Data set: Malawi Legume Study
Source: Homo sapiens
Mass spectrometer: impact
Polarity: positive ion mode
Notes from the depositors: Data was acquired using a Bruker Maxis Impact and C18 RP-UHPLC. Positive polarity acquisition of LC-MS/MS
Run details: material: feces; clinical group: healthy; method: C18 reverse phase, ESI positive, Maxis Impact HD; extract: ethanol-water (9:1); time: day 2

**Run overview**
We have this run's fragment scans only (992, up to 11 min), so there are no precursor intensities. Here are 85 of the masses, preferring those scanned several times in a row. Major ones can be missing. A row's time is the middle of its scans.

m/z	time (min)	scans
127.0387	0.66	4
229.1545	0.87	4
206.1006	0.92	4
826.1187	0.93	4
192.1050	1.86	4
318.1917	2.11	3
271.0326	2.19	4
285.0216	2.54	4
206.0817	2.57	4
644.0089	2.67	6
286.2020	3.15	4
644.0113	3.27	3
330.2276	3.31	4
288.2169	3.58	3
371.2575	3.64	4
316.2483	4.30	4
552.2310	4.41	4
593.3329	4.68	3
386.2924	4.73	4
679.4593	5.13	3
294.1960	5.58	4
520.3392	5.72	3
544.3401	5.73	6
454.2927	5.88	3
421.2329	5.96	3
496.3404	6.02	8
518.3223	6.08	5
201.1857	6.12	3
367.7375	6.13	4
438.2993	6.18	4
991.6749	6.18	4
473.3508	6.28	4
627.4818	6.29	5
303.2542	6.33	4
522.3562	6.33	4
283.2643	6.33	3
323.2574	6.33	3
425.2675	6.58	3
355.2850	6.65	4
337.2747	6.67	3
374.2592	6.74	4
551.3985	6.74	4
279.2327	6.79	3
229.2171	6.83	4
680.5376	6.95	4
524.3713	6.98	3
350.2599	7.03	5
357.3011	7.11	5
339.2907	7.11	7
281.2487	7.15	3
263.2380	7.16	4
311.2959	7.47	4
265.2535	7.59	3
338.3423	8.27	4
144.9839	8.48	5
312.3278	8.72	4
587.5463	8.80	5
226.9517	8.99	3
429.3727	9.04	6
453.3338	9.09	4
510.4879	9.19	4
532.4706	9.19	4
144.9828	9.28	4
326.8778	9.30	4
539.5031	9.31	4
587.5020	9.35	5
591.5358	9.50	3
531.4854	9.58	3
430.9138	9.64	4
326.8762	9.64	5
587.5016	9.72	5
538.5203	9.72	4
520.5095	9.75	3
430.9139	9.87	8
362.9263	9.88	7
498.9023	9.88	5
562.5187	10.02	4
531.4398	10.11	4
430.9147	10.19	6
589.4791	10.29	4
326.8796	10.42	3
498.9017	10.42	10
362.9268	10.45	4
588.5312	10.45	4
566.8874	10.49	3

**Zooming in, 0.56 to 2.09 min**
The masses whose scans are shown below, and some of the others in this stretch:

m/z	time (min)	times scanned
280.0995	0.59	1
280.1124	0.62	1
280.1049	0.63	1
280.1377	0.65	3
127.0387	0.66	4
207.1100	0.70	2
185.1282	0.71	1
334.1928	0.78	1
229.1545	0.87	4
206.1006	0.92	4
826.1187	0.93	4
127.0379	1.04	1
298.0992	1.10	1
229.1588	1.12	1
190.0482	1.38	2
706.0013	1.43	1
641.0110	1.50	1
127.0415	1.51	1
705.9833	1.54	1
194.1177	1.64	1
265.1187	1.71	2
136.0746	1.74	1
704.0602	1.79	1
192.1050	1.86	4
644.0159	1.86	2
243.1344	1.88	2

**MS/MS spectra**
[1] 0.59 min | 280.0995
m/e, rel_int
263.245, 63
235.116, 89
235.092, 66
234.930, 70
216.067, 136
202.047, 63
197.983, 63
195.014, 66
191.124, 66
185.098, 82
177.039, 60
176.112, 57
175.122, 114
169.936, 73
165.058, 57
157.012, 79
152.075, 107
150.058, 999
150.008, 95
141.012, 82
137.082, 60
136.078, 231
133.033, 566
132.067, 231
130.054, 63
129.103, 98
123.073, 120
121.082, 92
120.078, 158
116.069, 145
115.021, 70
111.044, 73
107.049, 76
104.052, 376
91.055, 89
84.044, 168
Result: Small ions: 91.055 C7H7+. No formula scored well. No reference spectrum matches.

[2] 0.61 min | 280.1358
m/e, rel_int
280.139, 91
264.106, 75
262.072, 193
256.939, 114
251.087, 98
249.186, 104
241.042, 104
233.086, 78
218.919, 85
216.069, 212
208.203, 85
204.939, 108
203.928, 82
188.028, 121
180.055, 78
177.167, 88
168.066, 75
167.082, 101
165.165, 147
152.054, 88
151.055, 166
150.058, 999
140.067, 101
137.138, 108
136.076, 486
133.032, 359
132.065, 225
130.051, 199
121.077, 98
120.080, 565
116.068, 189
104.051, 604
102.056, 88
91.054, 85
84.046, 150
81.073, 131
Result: Small ions: 102.056 C4H8NO2+, 91.054 C7H7+, 84.046 C4H6NO+. Often a marker: 84.046 (glutamate or glutamine fragment); isomers are possible. No formula scored well. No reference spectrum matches.

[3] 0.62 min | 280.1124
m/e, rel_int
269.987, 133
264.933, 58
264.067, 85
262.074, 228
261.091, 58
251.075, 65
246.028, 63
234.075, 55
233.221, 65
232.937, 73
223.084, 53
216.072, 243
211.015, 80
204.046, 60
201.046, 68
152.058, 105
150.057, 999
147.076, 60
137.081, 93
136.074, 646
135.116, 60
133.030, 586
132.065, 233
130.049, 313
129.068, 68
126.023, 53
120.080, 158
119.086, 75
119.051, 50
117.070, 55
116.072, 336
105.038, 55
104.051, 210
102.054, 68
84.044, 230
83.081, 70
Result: Small ions: 147.076 C5H11N2O3+, 132.065 C5H10NO3+, 119.086 C9H11+, 117.070 C9H9+, 102.054 C4H8NO2+, 84.044 C4H6NO+. Often a marker: 84.044 (glutamate or glutamine fragment); isomers are possible. No formula scored well. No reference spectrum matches.

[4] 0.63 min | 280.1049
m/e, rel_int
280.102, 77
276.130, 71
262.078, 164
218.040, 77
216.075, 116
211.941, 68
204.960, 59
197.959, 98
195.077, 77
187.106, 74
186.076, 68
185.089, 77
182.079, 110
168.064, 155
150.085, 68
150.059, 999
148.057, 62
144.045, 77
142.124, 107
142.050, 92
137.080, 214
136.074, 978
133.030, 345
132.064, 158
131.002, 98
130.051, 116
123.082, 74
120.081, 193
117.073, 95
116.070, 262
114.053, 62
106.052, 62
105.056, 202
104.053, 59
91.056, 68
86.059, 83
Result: Small ions: 142.050 C6H8NO3+, 132.064 C5H10NO3+, 123.082 C8H11O+, 120.081 C8H10N+, 116.070 C5H10NO2+, 86.059 C4H8NO+. Often a marker: 120.081 (phenylalanine immonium); isomers are possible. No formula scored well. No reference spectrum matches.

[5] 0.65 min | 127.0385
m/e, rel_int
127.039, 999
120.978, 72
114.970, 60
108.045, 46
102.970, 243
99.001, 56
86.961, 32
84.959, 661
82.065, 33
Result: Reads as inorganic or metal-containing ion.

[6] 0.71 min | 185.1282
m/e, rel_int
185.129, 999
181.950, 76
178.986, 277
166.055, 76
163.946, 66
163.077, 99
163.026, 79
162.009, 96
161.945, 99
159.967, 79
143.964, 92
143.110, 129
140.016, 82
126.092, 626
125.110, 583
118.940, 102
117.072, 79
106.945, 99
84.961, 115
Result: Tentative composition C9H17N2O2+.

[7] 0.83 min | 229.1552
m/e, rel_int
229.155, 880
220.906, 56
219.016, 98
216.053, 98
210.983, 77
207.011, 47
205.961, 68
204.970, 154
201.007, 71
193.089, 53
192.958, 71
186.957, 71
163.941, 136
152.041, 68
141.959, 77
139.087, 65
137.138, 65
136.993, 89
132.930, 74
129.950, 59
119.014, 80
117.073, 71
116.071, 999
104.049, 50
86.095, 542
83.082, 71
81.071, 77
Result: Tentatively H-Ile-Pro-OH, CCC(C)C(N)C(=O)N1CCCC1C(=O)O or a related isomer (C11H20N2O3, [M+H]+).
Candidates for C11H20N2O3 [M+H]+, with the chance of each: H-Ile-Pro-OH, CCC(C)C(N)C(=O)N1CCCC1C(=O)O: 0.21 | Leucylproline, CC(C)CC(N)C(=O)N1CCCC1C(=O)O: 0.09 | none of these: 0.70
Assigned peaks: 81.071 = C6H9+ (loss of C5H12N2O3) | 86.095 = C5H12N+ (loss of C6H9NO3) | 104.049 = C7H6N+ | 116.071 = C5H10NO2+ (loss of C6H11NO) | 139.087 = C7H11N2O+ (loss of C4H10O2) | 229.155 = C11H21N2O3+ precursor

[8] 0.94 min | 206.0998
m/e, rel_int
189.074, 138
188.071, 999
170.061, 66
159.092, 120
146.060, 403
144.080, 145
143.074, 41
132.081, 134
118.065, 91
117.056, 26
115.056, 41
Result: Small ions: 144.080 C10H10N+, 132.081 C9H10N+, 118.065 C8H8N+. No formula scored well. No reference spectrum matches.

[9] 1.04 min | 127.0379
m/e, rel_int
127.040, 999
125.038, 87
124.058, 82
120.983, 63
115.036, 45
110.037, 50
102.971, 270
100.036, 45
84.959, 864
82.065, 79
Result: Reads as inorganic or metal-containing ion.

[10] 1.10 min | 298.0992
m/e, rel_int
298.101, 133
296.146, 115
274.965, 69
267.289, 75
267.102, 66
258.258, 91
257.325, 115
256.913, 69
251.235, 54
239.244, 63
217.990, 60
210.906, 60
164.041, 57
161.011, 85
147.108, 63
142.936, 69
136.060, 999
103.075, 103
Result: Likely formula C11H15N5O3S ([M+H]+, ion C11H16N5O3S+). A better scan would help confirm this.
Assigned peaks: 103.075 = C5H11O2+ (loss of C6H5N5OS)

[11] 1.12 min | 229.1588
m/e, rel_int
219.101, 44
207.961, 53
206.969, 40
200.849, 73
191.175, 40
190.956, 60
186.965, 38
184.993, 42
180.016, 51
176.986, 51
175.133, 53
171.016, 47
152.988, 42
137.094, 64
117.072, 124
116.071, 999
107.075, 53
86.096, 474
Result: No formula scored well. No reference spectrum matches.

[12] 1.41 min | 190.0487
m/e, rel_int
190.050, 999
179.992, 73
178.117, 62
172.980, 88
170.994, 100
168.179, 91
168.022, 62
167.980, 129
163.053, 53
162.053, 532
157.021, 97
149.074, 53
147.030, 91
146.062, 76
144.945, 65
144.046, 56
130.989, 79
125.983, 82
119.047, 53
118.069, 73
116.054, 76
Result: Ion formula C10H8NO3+; adduct and structure open. A better scan would help confirm this.

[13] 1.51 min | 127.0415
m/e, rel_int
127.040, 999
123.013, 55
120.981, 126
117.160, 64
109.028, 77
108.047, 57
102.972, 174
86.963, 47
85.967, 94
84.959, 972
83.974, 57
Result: Reads as inorganic or metal-containing ion. A better scan would help confirm this.

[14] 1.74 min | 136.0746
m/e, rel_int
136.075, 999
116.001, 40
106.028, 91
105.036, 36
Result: Tentative composition C8H10NO+. A better scan would help confirm this.
Assigned peaks: 106.028 = C6H4NO+ (loss of C2H6) | 136.075 = C8H10NO+ precursor

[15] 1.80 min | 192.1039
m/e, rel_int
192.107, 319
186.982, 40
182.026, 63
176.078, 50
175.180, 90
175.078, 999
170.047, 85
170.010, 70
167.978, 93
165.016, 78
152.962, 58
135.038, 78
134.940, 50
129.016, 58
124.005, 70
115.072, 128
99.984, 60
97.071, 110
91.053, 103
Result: Ion formula C8H18NO2S+; adduct and structure open. A better scan would help confirm this.
Assigned peaks: 91.053 = C7H7+ | 175.078 = C8H15O2S+ (loss of NH3) | 192.107 = C8H18NO2S+ precursor

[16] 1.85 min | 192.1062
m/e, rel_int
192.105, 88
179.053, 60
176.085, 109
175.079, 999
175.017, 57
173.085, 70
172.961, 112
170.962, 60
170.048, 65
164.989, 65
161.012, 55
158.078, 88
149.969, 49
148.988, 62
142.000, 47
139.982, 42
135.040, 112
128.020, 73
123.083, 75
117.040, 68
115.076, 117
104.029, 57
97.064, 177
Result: Ion formula C8H18NO2S+; adduct and structure open. A better scan would help confirm this.
Assigned peaks: 97.064 = C6H9O+ | 115.076 = C6H11O2+ (loss of C2H7NS) | 175.079 = C8H15O2S+ (loss of NH3) | 192.105 = C8H18NO2S+ precursor

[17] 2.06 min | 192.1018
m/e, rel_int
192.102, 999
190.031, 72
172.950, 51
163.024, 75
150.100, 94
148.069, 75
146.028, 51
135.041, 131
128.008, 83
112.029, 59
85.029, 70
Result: Tentative composition C11H14NO2+.

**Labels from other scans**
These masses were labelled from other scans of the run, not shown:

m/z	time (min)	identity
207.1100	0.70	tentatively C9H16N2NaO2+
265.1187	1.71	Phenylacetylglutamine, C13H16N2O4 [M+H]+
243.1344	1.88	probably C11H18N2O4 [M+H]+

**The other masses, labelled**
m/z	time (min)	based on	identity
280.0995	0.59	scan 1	unknown
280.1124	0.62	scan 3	unknown
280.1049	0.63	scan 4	unknown
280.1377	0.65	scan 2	unknown
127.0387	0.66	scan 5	probably an inorganic or metal-containing ion
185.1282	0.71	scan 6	tentatively C9H17N2O2+
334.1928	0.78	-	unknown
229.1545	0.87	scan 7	tentatively H-Ile-Pro-OH or an isomer, C11H20N2O3 [M+H]+
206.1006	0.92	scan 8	unknown
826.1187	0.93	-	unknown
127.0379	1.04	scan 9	probably an inorganic or metal-containing ion
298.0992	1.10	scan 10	probably C11H15N5O3S [M+H]+
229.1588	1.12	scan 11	unknown
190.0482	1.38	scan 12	probably C10H8NO3+
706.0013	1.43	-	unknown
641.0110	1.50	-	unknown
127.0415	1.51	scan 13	probably an inorganic or metal-containing ion
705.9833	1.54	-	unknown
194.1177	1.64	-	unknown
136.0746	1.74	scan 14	tentatively C8H10NO+
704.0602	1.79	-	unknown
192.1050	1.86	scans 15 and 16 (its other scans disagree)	probably C8H18NO2S+
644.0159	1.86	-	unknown